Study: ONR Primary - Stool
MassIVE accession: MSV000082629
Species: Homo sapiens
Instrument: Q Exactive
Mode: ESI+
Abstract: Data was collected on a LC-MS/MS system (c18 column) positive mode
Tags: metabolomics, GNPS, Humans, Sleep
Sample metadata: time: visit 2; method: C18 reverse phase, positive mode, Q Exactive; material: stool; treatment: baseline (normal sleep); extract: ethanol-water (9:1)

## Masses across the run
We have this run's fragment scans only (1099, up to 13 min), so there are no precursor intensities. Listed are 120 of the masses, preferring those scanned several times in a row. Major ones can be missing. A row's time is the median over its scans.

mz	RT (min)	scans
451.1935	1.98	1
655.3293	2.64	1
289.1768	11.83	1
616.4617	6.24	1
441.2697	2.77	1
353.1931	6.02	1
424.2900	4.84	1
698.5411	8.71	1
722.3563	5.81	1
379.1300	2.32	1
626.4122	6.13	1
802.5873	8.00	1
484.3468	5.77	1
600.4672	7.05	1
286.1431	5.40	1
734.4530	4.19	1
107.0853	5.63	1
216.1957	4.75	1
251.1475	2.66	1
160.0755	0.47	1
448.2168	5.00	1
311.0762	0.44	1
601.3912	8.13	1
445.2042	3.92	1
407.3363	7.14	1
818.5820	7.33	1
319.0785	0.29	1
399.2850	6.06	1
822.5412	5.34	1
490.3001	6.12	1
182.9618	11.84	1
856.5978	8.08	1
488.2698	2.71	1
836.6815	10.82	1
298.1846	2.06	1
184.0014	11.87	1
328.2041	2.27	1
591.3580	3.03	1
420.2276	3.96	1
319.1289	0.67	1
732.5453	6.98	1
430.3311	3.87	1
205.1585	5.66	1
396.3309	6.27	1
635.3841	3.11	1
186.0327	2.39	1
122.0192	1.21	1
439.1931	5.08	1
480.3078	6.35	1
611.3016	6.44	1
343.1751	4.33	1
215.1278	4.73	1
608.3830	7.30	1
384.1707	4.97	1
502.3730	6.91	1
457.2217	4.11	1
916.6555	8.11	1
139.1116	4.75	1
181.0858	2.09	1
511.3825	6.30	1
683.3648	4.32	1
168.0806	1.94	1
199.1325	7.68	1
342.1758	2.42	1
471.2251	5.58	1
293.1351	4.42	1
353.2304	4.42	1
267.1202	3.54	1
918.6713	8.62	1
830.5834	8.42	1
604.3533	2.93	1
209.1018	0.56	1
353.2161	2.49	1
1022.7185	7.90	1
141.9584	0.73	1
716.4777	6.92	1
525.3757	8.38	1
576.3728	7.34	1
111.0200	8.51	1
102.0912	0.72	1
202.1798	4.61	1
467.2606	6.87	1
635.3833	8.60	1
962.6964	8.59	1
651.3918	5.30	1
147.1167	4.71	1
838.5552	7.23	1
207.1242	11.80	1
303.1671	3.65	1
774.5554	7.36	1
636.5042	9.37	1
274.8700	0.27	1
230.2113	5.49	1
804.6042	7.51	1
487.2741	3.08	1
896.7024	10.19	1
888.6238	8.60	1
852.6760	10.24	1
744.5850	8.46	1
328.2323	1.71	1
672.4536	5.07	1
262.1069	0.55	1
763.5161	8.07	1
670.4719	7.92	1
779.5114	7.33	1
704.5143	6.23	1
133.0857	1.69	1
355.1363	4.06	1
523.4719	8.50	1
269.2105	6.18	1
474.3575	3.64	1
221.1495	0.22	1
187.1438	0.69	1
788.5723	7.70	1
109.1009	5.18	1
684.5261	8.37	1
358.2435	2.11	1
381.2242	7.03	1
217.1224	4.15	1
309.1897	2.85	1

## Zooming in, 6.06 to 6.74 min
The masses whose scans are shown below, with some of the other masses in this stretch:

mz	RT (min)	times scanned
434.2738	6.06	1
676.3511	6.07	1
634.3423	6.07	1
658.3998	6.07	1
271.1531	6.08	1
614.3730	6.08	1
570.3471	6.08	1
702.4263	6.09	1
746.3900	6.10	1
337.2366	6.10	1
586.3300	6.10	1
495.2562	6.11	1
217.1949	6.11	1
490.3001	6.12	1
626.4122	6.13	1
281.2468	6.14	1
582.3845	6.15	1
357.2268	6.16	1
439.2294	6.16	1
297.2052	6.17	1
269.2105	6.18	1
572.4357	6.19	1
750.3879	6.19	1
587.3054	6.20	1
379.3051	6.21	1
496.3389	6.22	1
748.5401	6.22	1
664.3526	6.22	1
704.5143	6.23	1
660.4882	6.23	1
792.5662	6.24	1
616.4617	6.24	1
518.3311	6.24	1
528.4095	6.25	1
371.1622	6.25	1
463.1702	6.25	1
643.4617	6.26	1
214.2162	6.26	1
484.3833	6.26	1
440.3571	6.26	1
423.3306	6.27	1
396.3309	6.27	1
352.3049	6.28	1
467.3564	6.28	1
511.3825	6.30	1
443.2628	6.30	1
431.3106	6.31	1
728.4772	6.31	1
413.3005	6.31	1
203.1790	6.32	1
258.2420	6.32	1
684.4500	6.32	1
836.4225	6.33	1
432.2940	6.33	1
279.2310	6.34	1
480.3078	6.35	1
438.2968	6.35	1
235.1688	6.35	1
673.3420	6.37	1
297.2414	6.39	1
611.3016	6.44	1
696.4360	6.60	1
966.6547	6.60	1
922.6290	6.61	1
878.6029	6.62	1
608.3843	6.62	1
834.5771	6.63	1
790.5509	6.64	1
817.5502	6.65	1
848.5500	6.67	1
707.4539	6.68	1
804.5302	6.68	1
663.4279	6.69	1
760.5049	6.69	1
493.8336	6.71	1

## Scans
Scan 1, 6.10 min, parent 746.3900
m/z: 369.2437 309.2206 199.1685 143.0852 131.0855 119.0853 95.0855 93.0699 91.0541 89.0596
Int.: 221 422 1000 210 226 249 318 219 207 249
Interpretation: Low-mass fragments fit 143.0852 C11H11+, 131.0855 C10H11+, 119.0853 C9H11+, 95.0855 C7H11+, 93.0699 C7H9+, 91.0541 C7H7+, 89.0596 C4H9O2+. Formula candidates: C43H56NO10+, score 0.19. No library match.

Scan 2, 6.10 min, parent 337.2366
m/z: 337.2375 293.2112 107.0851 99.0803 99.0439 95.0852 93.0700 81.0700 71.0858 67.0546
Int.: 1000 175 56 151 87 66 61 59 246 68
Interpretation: Ion formula C20H33O4+; adduct and structure open.
Assigned peaks:
  67.0546 C5H7+
  71.0858 C5H11+
  81.0700 C6H9+
  93.0700 C7H9+
  95.0852 C7H11+
  99.0439 C5H7O2+
  99.0803 C6H11O+
  107.0851 C8H11+
  293.2112 C18H29O3+
  337.2375 precursor

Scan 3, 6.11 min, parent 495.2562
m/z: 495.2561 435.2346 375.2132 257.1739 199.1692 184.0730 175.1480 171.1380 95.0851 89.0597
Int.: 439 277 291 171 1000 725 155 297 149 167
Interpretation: Neutral losses: C2H4O2 to 435.2346. Low-mass fragments fit 171.1380 C10H19O2+, 95.0851 C7H11+, 89.0597 C4H9O2+. Formula: undetermined. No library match.

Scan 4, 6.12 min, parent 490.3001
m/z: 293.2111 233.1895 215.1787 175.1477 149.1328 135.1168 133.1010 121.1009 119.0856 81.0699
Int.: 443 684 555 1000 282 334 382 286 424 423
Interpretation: Likely formula C24H40O9 ([M+NH4]+, ion C24H44NO9+).
Assigned peaks:
  81.0699 C6H9+
  119.0856 C9H11+
  121.1009 C9H13+
  135.1168 C10H15+
  149.1328 C11H17+
  175.1477 C13H19+
  215.1787 C16H23+
  233.1895 C16H25O+
  293.2111 C18H29O3+

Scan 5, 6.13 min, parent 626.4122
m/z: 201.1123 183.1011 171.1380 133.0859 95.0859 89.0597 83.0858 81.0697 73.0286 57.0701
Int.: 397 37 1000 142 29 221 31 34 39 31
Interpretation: Low-mass fragments fit 171.1380 C10H19O2+, 89.0597 C4H9O2+. Formula candidates: C30H60NO12+, score 0.09. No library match.

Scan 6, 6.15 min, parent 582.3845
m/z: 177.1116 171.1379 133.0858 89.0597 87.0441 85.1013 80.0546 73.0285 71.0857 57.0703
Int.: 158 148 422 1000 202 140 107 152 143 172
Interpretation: Formula candidates: C28H56NO11+, score 0.71. If right, neutral C28H52O11, [M+NH4]+. If C28H56NO11+: assigned ions: 177.1116 C8H17O4+, 171.1379 C10H19O2+, 89.0597 C4H9O2+, 87.0441 C4H7O2+, 85.1013 C6H13+, 73.0285 C3H5O2+, 71.0857 C5H11+, 57.0703 C4H9+. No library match.

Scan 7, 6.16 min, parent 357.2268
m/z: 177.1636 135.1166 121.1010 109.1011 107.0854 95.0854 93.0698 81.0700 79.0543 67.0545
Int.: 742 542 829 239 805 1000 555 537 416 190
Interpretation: Likely formula C19H32O6 ([M+H]+, ion C19H33O6+).
Assigned peaks:
  67.0545 C5H7+
  79.0543 C6H7+
  81.0700 C6H9+
  93.0698 C7H9+
  95.0854 C7H11+
  107.0854 C8H11+
  109.1011 C8H13+
  121.1010 C9H13+
  135.1166 C10H15+
  177.1636 C13H21+

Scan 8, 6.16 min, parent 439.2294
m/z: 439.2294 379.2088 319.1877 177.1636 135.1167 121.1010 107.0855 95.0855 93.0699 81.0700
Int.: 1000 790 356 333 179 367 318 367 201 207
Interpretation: Likely formula C21H36O8 ([M+Na]+, ion C21H36NaO8+).
Assigned peaks:
  81.0700 C6H9+
  93.0699 C7H9+
  95.0855 C7H11+
  107.0855 C8H11+
  121.1010 C9H13+
  135.1167 C10H15+
  177.1636 C13H21+
  319.1877 C17H28NaO4+
  379.2088 C19H32NaO6+
  439.2294 precursor

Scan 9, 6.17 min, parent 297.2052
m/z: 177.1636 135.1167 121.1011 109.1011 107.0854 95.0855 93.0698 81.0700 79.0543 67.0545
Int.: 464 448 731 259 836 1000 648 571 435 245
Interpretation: Level 4: C17H28O4 | [M+H]+.
Assigned peaks:
  67.0545 C5H7+
  79.0543 C6H7+
  81.0700 C6H9+
  93.0698 C7H9+
  95.0855 C7H11+
  107.0854 C8H11+
  109.1011 C8H13+
  121.1011 C9H13+
  135.1167 C10H15+
  177.1636 C13H21+

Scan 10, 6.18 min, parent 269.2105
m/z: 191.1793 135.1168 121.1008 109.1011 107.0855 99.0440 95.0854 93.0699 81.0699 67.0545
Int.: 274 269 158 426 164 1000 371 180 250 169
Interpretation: Ion formula C16H29O3+; adduct and structure open.
Assigned peaks:
  67.0545 C5H7+
  81.0699 C6H9+
  93.0699 C7H9+
  95.0854 C7H11+
  99.0440 C5H7O2+
  107.0855 C8H11+
  109.1011 C8H13+
  121.1008 C9H13+
  135.1168 C10H15+
  191.1793 C14H23+

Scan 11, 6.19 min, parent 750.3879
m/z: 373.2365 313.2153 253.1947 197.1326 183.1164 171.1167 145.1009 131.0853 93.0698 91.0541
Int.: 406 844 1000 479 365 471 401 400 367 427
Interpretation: Low-mass fragments fit 171.1167 C13H15+, 145.1009 C11H13+, 131.0853 C10H11+, 93.0698 C7H9+, 91.0541 C7H7+. Formula candidates: C35H60NO16+, score 0.36. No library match.

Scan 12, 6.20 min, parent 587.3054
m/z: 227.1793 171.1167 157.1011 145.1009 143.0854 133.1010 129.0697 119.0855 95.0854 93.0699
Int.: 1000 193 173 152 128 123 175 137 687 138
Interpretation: Tentative composition C29H47O12+.
Assigned peaks:
  93.0699 C7H9+
  95.0854 C7H11+
  119.0855 C9H11+
  129.0697 C10H9+
  143.0854 C11H11+
  145.1009 C11H13+
  157.1011 C12H13+
  171.1167 C13H15+
  227.1793 C17H23+

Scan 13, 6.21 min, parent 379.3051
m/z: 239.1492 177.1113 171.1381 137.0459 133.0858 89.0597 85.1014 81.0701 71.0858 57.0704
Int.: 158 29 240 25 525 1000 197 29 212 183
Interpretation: Tentatively 2-[2-[2-[2-(2-decoxyethoxy)ethoxy]ethoxy]ethoxy]ethanol, CCCCCCCCCCOCCOCCOCCOCCOCCO or a related isomer (C20H42O6, [M+H]+). Class: Organooxygen compounds.
Assigned peaks:
  57.0704 C4H9+
  71.0858 C5H11+
  85.1014 C6H13+
  89.0597 C4H9O2+
  171.1381 C10H19O2+
  239.1492 C10H23O6+

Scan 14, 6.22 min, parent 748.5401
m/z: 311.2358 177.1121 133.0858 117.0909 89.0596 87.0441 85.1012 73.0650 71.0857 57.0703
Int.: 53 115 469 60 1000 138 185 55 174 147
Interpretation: Likely formula C36H74O14 ([M+NH4]+, ion C36H78NO14+). Class: Organooxygen compounds.
Assigned peaks:
  57.0703 C4H9+
  71.0857 C5H11+
  73.0650 C4H9O+
  85.1012 C6H13+
  87.0441 C4H7O2+
  89.0596 C4H9O2+
  117.0909 C6H13O2+
  177.1121 C8H17O4+
  311.2358 C22H31O+
Chance of each structure for C36H74O14 [M+NH4]+:
  CCCCCCCCCCOCCOCCOCCOCCOCCOCCOCCOCCOCCOCCOCCOCCOCCO, p=0.43
  none of these, p=0.57

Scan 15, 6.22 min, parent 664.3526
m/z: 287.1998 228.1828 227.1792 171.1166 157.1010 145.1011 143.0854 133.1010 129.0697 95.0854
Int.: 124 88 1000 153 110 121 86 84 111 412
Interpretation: Formula candidates: C31H54NO14+, score 0.72. If right, neutral C31H50O14, [M+NH4]+. If C31H54NO14+: assigned ions: 287.1998 C19H27O2+, 227.1792 C17H23+, 171.1166 C13H15+, 157.1010 C12H13+, 145.1011 C11H13+, 143.0854 C11H11+, 129.0697 C10H9+, 95.0854 C7H11+. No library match.

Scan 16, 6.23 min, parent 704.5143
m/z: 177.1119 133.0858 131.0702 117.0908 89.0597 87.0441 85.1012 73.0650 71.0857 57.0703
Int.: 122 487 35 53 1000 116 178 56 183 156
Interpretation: Tentatively CCCCCCCCCCOCCOCCOCCOCCOCCOCCOCCOCCOCCOCCOCCOCCO or a related isomer (C34H70O13, [M+NH4]+). Class: Organooxygen compounds.
Assigned peaks:
  57.0703 C4H9+
  71.0857 C5H11+
  73.0650 C4H9O+
  85.1012 C6H13+
  87.0441 C4H7O2+
  89.0597 C4H9O2+
  117.0908 C6H13O2+
  177.1119 C8H17O4+

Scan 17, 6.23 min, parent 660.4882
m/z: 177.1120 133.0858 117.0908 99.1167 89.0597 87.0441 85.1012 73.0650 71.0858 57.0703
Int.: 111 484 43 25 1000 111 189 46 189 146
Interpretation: Tentatively CCCCCCCCCCOCCOCCOCCOCCOCCOCCOCCOCCOCCOCCOCCO or a related isomer (C32H66O12, [M+NH4]+). Class: Organooxygen compounds.
Assigned peaks:
  57.0703 C4H9+
  71.0858 C5H11+
  73.0650 C4H9O+
  85.1012 C6H13+
  87.0441 C4H7O2+
  89.0597 C4H9O2+
  117.0908 C6H13O2+
  177.1120 C8H17O4+

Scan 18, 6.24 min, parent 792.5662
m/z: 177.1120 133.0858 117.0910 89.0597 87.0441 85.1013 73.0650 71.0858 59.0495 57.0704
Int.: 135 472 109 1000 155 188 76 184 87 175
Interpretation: [M+NH4]+ of C38H78O15; probably CCCCCCCCCCOCCOCCOCCOCCOCCOCCOCCOCCOCCOCCOCCOCCOCCOCCO or a near isomer.
Assigned peaks:
  57.0704 C4H9+
  59.0495 C3H7O+
  71.0858 C5H11+
  73.0650 C4H9O+
  85.1013 C6H13+
  87.0441 C4H7O2+
  89.0597 C4H9O2+
  117.0910 C6H13O2+
  177.1120 C8H17O4+

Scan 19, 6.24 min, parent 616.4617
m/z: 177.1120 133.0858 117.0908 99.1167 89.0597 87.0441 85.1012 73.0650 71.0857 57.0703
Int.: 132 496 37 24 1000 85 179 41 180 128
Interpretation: Likely formula C30H62O11 ([M+NH4]+, ion C30H66NO11+). Class: Organooxygen compounds.
Assigned peaks:
  57.0703 C4H9+
  71.0857 C5H11+
  73.0650 C4H9O+
  85.1012 C6H13+
  87.0441 C4H7O2+
  89.0597 C4H9O2+
  177.1120 C8H17O4+
Chance of each structure for C30H62O11 [M+NH4]+:
  CCCCCCCCCCOCCOCCOCCOCCOCCOCCOCCOCCOCCOCCO, p=0.46
  none of these, p=0.54

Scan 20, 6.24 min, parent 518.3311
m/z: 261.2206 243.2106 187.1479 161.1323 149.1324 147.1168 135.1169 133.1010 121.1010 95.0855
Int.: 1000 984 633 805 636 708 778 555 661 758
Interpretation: Likely formula C26H44O9 ([M+NH4]+, ion C26H48NO9+). A better scan would help confirm this.
Assigned peaks:
  95.0855 C7H11+
  121.1010 C9H13+
  135.1169 C10H15+
  147.1168 C11H15+
  149.1324 C11H17+
  161.1323 C12H17+
  187.1479 C14H19+
  243.2106 C18H27+
  261.2206 C18H29O+

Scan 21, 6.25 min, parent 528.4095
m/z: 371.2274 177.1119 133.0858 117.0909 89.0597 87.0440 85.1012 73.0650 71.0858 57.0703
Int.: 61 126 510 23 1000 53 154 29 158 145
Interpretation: [M+NH4]+ of C26H54O9; probably CCCCCCCCCCOCCOCCOCCOCCOCCOCCOCCOCCO or a near isomer. Class: Organooxygen compounds.
Assigned peaks:
  57.0703 C4H9+
  71.0858 C5H11+
  85.1012 C6H13+
  87.0440 C4H7O2+
  89.0597 C4H9O2+
  177.1119 C8H17O4+
  371.2274 C16H35O9+

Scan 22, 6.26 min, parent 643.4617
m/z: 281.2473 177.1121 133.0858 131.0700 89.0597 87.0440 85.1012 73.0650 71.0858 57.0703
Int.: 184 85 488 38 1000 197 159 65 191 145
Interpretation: Appears at about the same time as scan 17, and together they fit one molecule, C32H66O12, as [M+NH4]+ there and [M+H]+ here. That would make the ion C32H67O12+.
Assigned peaks:
  57.0703 C4H9+
  71.0858 C5H11+
  73.0650 C4H9O+
  85.1012 C6H13+
  87.0440 C4H7O2+
  89.0597 C4H9O2+
  177.1121 C8H17O4+
  281.2473 C18H33O2+

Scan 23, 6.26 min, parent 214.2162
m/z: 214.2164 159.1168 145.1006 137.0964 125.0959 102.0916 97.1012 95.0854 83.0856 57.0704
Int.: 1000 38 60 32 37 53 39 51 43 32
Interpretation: Tentative composition C13H28NO+.

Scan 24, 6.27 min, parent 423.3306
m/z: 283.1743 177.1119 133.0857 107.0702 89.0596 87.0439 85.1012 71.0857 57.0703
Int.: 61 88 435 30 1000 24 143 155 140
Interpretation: Tentatively CCCCCCCCCCOCCOCCOCCOCCOCCOCCO or a related isomer (C22H46O7, [M+H]+). Class: Organooxygen compounds.
Assigned peaks:
  57.0703 C4H9+
  71.0857 C5H11+
  85.1012 C6H13+
  89.0596 C4H9O2+
  177.1119 C8H17O4+
  283.1743 C12H27O7+

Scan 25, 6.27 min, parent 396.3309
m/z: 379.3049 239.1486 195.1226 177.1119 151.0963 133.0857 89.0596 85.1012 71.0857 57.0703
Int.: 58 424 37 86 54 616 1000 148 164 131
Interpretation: Comes out with scan 13, and together they fit one molecule, C20H42O6, as [M+H]+ there and [M+NH4]+ here. Tentatively 2-[2-[2-[2-(2-decoxyethoxy)ethoxy]ethoxy]ethoxy]ethanol, CCCCCCCCCCOCCOCCOCCOCCOCCO or a related isomer (C20H42O6, [M+NH4]+). Class: Organooxygen compounds.
Assigned peaks:
  57.0703 C4H9+
  71.0857 C5H11+
  85.1012 C6H13+
  89.0596 C4H9O2+
  151.0963 C6H15O4+
  177.1119 C8H17O4+
  239.1486 C10H23O6+
  379.3049 C20H43O6+

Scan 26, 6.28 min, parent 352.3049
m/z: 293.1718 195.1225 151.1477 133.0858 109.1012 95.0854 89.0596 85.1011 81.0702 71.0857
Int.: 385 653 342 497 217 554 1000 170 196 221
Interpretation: Likely formula C18H38O5 ([M+NH4]+, ion C18H42NO5+). Class: Organooxygen compounds.
Assigned peaks:
  71.0857 C5H11+
  81.0702 C6H9+
  85.1011 C6H13+
  95.0854 C7H11+
  109.1012 C8H13+
  151.1477 C11H19+
  195.1225 C8H19O5+
Chance of each structure for C18H38O5 [M+NH4]+:
  2-[2-[2-(2-decoxyethoxy)ethoxy]ethoxy]ethanol, CCCCCCCCCCOCCOCCOCCOCCO, p=0.17
  none of these, p=0.83

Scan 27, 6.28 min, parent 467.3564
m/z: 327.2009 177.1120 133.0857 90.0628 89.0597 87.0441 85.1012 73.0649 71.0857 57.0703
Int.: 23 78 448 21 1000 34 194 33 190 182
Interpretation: Tentatively CCCCCCCCCCOCCOCCOCCOCCOCCOCCOCCO or a related isomer (C24H50O8, [M+H]+). Class: Organooxygen compounds.
Assigned peaks:
  57.0703 C4H9+
  71.0857 C5H11+
  85.1012 C6H13+
  89.0597 C4H9O2+
  177.1120 C8H17O4+

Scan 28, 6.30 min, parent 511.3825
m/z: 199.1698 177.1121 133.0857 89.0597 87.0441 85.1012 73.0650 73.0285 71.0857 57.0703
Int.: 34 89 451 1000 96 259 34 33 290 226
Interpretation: Comes out with scan 21, and the two masses fit one molecule, C26H54O9, as [M+NH4]+ there and [M+H]+ here. Tentatively CCCCCCCCCCOCCOCCOCCOCCOCCOCCOCCOCCO or a related isomer (C26H54O9, [M+H]+). Class: Organooxygen compounds.
Assigned peaks:
  57.0703 C4H9+
  71.0857 C5H11+
  85.1012 C6H13+
  87.0441 C4H7O2+
  89.0597 C4H9O2+
  177.1121 C8H17O4+

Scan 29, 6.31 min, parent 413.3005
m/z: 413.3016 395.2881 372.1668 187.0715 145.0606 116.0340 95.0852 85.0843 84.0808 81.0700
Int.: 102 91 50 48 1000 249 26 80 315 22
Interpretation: Ion formula C22H41N2O5+; adduct and structure open. Class: Carboxylic acids and derivatives.
Assigned peaks:
  84.0808 C5H10N+
  116.0340 C4H6NO3+
  145.0606 C5H9N2O3+
  187.0715 C7H11N2O4+
  413.3016 precursor

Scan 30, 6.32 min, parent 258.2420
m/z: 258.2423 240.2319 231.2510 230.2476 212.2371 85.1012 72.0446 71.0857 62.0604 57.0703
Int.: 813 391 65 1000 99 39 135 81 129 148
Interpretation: Likely formula C15H31NO2 ([M+H]+, ion C15H32NO2+).
Assigned peaks:
  57.0703 C4H9+
  62.0604 C2H8NO+
  71.0857 C5H11+
  72.0446 C3H6NO+
  212.2371 C14H30N+
  230.2476 C14H32NO+
  240.2319 C15H30NO+
  258.2423 precursor
Chance of each structure for C15H31NO2 [M+H]+:
  CCCCCCCCCCCCN(C=O)CCO (in silico), p=0.20
  none of these, p=0.80

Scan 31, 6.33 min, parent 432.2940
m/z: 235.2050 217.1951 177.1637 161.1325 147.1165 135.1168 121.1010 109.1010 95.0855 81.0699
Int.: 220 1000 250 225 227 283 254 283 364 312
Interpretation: Likely formula C22H38O7 ([M+NH4]+, ion C22H42NO7+).
Assigned peaks:
  81.0699 C6H9+
  95.0855 C7H11+
  109.1010 C8H13+
  121.1010 C9H13+
  135.1168 C10H15+
  147.1165 C11H15+
  161.1325 C12H17+
  177.1637 C13H21+
  217.1951 C16H25+
  235.2050 C16H27O+

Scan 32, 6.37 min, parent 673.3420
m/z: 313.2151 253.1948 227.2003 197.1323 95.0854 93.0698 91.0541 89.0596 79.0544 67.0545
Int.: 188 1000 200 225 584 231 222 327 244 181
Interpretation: Formula candidates: C33H53O14+, score 0.78. If right, neutral C33H52O14, [M+H]+. If C33H53O14+: assigned product ions: 313.2151 C21H29O2+, 253.1948 C19H25+, 227.2003 C14H27O2+, 197.1323 C15H17+, 95.0854 C7H11+, 93.0698 C7H9+, 91.0541 C7H7+, 89.0596 C4H9O2+, 79.0544 C6H7+, 67.0545 C5H7+. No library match.

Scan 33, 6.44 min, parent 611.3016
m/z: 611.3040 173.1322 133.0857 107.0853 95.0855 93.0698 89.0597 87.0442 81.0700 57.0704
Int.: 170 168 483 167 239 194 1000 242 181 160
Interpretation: Low-mass fragments fit 173.1322 C13H17+, 107.0853 C8H11+, 95.0855 C7H11+, 93.0698 C7H9+, 89.0597 C4H9O2+, 87.0442 C4H7O2+, 81.0700 C6H9+, 57.0704 C4H9+. Formula candidates: C26H47N2O14+, score 0.28. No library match.

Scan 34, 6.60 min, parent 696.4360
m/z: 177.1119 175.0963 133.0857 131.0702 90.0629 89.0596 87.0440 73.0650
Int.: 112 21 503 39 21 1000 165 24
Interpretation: HO-PEG15-OH, OCCOCCOCCOCCOCCOCCOCCOCCOCCOCCOCCOCCOCCOCCOCCO or a close isomer (C30H62O16, [M+NH4]+). Class: Organooxygen compounds.
Assigned peaks:
  87.0440 C4H7O2+
  89.0596 C4H9O2+
  177.1119 C8H17O4+
Chance of each structure for C30H62O16 [M+NH4]+:
  HO-PEG15-OH, OCCOCCOCCOCCOCCOCCOCCOCCOCCOCCOCCOCCOCCOCCOCCO, p=0.45
  none of these, p=0.55

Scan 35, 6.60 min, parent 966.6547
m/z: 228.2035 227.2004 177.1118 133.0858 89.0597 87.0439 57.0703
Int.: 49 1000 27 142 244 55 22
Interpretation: Likely formula C46H92O19 ([M+NH4]+, ion C46H96NO19+).
Assigned peaks:
  87.0439 C4H7O2+
  89.0597 C4H9O2+
  227.2004 C14H27O2+
Chance of each structure for C46H92O19 [M+NH4]+:
  CCCCCCCCCCCC(=O)OCCOCCOCCOCCOCCOCCOCCOCCOCCOCCOCCOCCOCCOCCOCCOCCOCCO (in silico), p=0.19
  none of these, p=0.81

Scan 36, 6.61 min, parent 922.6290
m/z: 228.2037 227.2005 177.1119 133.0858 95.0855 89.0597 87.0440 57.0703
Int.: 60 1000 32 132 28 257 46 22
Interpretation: Tentatively CCCCCCCCCCCC(=O)OCCOCCOCCOCCOCCOCCOCCOCCOCCOCCOCCOCCOCCOCCOCCOCCO or a related isomer (C44H88O18, [M+NH4]+). Class: Fatty Acyls.
Assigned peaks:
  87.0440 C4H7O2+
  89.0597 C4H9O2+
  227.2005 C14H27O2+

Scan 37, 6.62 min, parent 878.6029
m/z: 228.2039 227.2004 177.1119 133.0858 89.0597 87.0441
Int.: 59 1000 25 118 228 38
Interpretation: [M+NH4]+ of C42H84O17; probably CCCCCCCCCCCC(=O)OCCOCCOCCOCCOCCOCCOCCOCCOCCOCCOCCOCCOCCOCCOCCO or a near isomer. Class: Fatty Acyls.
Assigned peaks:
  89.0597 C4H9O2+
  227.2004 C14H27O2+

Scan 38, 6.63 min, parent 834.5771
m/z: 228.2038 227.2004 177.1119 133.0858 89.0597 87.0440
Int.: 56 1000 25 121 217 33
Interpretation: [M+NH4]+ of C40H80O16; probably CCCCCCCCCCCC(=O)OCCOCCOCCOCCOCCOCCOCCOCCOCCOCCOCCOCCOCCOCCO or a near isomer. Class: Fatty Acyls.
Assigned peaks:
  89.0597 C4H9O2+
  227.2004 C14H27O2+

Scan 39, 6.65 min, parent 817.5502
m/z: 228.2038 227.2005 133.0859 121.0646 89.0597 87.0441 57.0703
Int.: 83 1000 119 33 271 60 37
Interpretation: Appears at about the same time as scan 38, and together they fit one molecule, C40H80O16, as [M+NH4]+ there and [M+H]+ here. Tentatively CCCCCCCCCCCC(=O)OCCOCCOCCOCCOCCOCCOCCOCCOCCOCCOCCOCCOCCOCCO or a related isomer (C40H80O16, [M+H]+).
Assigned peaks:
  87.0441 C4H7O2+
  89.0597 C4H9O2+
  227.2005 C14H27O2+

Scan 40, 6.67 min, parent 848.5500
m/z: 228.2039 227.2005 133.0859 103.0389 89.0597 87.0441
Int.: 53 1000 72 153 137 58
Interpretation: Low-mass fragments fit 103.0389 C4H7O3+, 89.0597 C4H9O2+, 87.0441 C4H7O2+. Formula: undetermined. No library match.

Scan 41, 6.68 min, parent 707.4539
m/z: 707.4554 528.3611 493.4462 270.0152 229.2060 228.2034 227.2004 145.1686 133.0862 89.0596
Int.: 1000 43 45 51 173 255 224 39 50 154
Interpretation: Ion formula C34H68NaO13+; adduct and structure open. This ion alone may not settle the call.

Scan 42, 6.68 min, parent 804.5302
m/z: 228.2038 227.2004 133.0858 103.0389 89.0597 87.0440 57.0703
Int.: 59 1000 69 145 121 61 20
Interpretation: Tentatively CCCCCCCCCCCC(=O)OCCOCCOCCOCCOCCOCCOCCOCCOCCOCCOCCOCCOCC(=O)O or a related isomer (C38H74O16, [M+NH4]+).
Assigned peaks:
  87.0440 C4H7O2+
  89.0597 C4H9O2+
  103.0389 C4H7O3+
  227.2004 C14H27O2+

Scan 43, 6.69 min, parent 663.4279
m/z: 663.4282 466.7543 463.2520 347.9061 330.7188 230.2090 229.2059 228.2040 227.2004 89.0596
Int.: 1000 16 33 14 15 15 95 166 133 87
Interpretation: Low-mass fragments fit 89.0596 C4H9O2+. Formula: undetermined. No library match.

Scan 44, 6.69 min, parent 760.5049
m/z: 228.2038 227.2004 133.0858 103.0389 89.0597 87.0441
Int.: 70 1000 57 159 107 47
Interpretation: Tentatively CCCCCCCCCCCC(=O)OCCOCCOCCOCCOCCOCCOCCOCCOCCOCCOCCOCC(=O)O or a related isomer (C36H70O15, [M+NH4]+). Class: Carboxylic acids and derivatives.
Assigned peaks:
  87.0441 C4H7O2+
  89.0597 C4H9O2+
  103.0389 C4H7O3+
  227.2004 C14H27O2+

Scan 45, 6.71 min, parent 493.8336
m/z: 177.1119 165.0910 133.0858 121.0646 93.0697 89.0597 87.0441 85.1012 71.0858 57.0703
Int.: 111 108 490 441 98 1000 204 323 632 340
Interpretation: Low-mass fragments fit 121.0646 C8H9O+, 93.0697 C7H9+, 89.0597 C4H9O2+, 87.0441 C4H7O2+, 85.1012 C6H13+, 71.0858 C5H11+, 57.0703 C4H9+. Formula: undetermined. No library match.

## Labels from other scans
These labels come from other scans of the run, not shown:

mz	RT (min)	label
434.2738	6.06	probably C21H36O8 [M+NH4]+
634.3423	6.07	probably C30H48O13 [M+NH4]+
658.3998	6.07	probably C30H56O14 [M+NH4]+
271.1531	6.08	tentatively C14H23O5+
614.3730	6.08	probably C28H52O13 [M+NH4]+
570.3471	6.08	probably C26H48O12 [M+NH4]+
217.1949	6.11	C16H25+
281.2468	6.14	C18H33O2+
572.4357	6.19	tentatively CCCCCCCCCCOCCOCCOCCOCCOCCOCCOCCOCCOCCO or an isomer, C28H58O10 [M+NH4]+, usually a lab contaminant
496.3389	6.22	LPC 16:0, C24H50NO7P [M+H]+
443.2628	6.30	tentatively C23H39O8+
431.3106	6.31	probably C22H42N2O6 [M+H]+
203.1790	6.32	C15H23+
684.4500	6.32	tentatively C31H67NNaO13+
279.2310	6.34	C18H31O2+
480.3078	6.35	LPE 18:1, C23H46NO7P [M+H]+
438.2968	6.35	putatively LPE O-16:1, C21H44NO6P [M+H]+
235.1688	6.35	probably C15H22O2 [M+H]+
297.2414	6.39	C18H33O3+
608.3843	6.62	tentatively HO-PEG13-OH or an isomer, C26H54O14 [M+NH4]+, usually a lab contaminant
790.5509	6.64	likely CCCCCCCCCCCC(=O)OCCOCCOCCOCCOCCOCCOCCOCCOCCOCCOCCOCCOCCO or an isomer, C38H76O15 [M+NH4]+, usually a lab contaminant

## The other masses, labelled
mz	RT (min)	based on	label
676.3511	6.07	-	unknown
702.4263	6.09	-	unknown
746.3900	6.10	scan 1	unknown
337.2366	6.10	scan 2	C20H33O4+
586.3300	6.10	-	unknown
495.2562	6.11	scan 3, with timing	probably [M+Na]+ of the molecule that gives 490.3001 (C24H40O9)
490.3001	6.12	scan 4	probably C24H40O9 [M+NH4]+
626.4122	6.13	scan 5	unknown
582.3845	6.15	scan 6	unknown
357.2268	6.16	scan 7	probably C19H32O6 [M+H]+
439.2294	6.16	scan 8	probably C21H36O8 [M+Na]+
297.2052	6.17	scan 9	probably C17H28O4 [M+H]+
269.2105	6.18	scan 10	C16H29O3+
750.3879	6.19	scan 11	unknown
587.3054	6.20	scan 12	tentatively C29H47O12+
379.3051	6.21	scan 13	tentatively 2-[2-[2-[2-(2-decoxyethoxy)ethoxy]ethoxy]ethoxy]ethanol or an isomer, C20H42O6 [M+H]+, usually a lab contaminant
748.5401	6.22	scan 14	probably C36H74O14 [M+NH4]+, in a PEG-type series, so probably a contaminant
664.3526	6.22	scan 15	unknown
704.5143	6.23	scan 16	tentatively CCCCCCCCCCOCCOCCOCCOCCOCCOCCOCCOCCOCCOCCOCCOCCO or an isomer, C34H70O13 [M+NH4]+, usually a lab contaminant
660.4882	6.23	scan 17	tentatively CCCCCCCCCCOCCOCCOCCOCCOCCOCCOCCOCCOCCOCCOCCO or an isomer, C32H66O12 [M+NH4]+, usually a lab contaminant
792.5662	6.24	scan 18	likely CCCCCCCCCCOCCOCCOCCOCCOCCOCCOCCOCCOCCOCCOCCOCCOCCOCCO or an isomer, C38H78O15 [M+NH4]+, usually a lab contaminant
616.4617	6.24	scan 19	probably C30H62O11 [M+NH4]+, in a PEG-type series, so probably a contaminant
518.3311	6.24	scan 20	probably C26H44O9 [M+NH4]+
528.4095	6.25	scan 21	likely CCCCCCCCCCOCCOCCOCCOCCOCCOCCOCCOCCO or an isomer, C26H54O9 [M+NH4]+, usually a lab contaminant
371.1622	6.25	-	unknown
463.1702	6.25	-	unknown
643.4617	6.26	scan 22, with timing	probably [M+H]+ of the molecule that gives 660.4882 (tentatively CCCCCCCCCCOCCOCCOCCOCCOCCOCCOCCOCCOCCOCCOCCO or an isomer), usually a lab contaminant
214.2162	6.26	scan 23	tentatively C13H28NO+
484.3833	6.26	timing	probably [M+NH4]+ of the molecule that gives 467.3564 (tentatively CCCCCCCCCCOCCOCCOCCOCCOCCOCCOCCO or an isomer), usually a lab contaminant
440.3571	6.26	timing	probably [M+NH4]+ of the molecule that gives 423.3306 (tentatively CCCCCCCCCCOCCOCCOCCOCCOCCOCCO or an isomer), usually a lab contaminant
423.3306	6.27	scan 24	tentatively CCCCCCCCCCOCCOCCOCCOCCOCCOCCO or an isomer, C22H46O7 [M+H]+, usually a lab contaminant
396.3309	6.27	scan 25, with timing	probably [M+NH4]+ of the molecule that gives 379.3051 (C20H42O6), usually a lab contaminant
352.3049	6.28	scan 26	probably C18H38O5 [M+NH4]+, in a PEG-type series, so probably a contaminant
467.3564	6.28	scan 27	tentatively CCCCCCCCCCOCCOCCOCCOCCOCCOCCOCCO or an isomer, C24H50O8 [M+H]+, usually a lab contaminant
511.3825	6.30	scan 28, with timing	probably [M+H]+ of the molecule that gives 528.4095 (likely CCCCCCCCCCOCCOCCOCCOCCOCCOCCOCCOCCO or an isomer), usually a lab contaminant
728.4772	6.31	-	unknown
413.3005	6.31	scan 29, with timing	probably [M+H-H2O]+ of the molecule that gives 431.3106 (C22H42N2O6)
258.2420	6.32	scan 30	probably C15H31NO2 [M+H]+
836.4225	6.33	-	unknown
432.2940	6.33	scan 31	probably C22H38O7 [M+NH4]+
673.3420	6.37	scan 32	unknown
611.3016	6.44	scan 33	unknown
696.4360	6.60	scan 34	HO-PEG15-OH or an isomer, C30H62O16 [M+NH4]+, usually a lab contaminant
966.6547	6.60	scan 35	probably C46H92O19 [M+NH4]+
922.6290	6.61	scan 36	tentatively CCCCCCCCCCCC(=O)OCCOCCOCCOCCOCCOCCOCCOCCOCCOCCOCCOCCOCCOCCOCCOCCO or an isomer, C44H88O18 [M+NH4]+, usually a lab contaminant
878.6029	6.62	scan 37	likely CCCCCCCCCCCC(=O)OCCOCCOCCOCCOCCOCCOCCOCCOCCOCCOCCOCCOCCOCCOCCO or an isomer, C42H84O17 [M+NH4]+, usually a lab contaminant
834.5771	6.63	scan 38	likely CCCCCCCCCCCC(=O)OCCOCCOCCOCCOCCOCCOCCOCCOCCOCCOCCOCCOCCOCCO or an isomer, C40H80O16 [M+NH4]+, usually a lab contaminant
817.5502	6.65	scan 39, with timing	probably [M+H]+ of the molecule that gives 834.5771 (C40H80O16), usually a lab contaminant
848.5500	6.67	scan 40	unknown
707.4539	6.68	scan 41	probably C34H68NaO13+
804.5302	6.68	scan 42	tentatively CCCCCCCCCCCC(=O)OCCOCCOCCOCCOCCOCCOCCOCCOCCOCCOCCOCCOCC(=O)O or an isomer, C38H74O16 [M+NH4]+, usually a lab contaminant
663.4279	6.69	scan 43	unknown
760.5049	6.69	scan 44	tentatively CCCCCCCCCCCC(=O)OCCOCCOCCOCCOCCOCCOCCOCCOCCOCCOCCOCC(=O)O or an isomer, C36H70O15 [M+NH4]+, usually a lab contaminant
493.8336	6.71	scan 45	unknown

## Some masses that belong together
- At 6.12 min, 2 masses probably come from one molecule, C24H40O9: 490.3001 [M+NH4]+ and 495.2562 [M+Na]+.
- At 6.21 min, 2 masses probably come from one molecule, tentatively 2-[2-[2-[2-(2-decoxyethoxy)ethoxy]ethoxy]ethoxy]ethanol or an isomer (C20H42O6), usually a lab contaminant: 379.3051 [M+H]+ and 396.3309 [M+NH4]+.
- At 6.23 min, 2 masses probably come from one molecule, tentatively CCCCCCCCCCOCCOCCOCCOCCOCCOCCOCCOCCOCCOCCOCCO or an isomer (C32H66O12), usually a lab contaminant: 660.4882 [M+NH4]+ and 643.4617 [M+H]+.
- At 6.25 min, 2 masses probably come from one molecule, likely CCCCCCCCCCOCCOCCOCCOCCOCCOCCOCCOCCO or an isomer (C26H54O9), usually a lab contaminant: 528.4095 [M+NH4]+ and 511.3825 [M+H]+.
- At 6.27 min, 2 masses probably come from one molecule, tentatively CCCCCCCCCCOCCOCCOCCOCCOCCOCCO or an isomer (C22H46O7), usually a lab contaminant: 423.3306 [M+H]+ and 440.3571 [M+NH4]+.
- At 6.28 min, 2 masses probably come from one molecule, tentatively CCCCCCCCCCOCCOCCOCCOCCOCCOCCOCCO or an isomer (C24H50O8), usually a lab contaminant: 467.3564 [M+H]+ and 484.3833 [M+NH4]+.
- At 6.31 min, 2 masses probably come from one molecule, C22H42N2O6: 431.3106 [M+H]+ and 413.3005 [M+H-H2O]+.
- At 6.63 min, 2 masses probably come from one molecule, likely CCCCCCCCCCCC(=O)OCCOCCOCCOCCOCCOCCOCCOCCOCCOCCOCCOCCOCCOCCO or an isomer (C40H80O16), usually a lab contaminant: 834.5771 [M+NH4]+ and 817.5502 [M+H]+.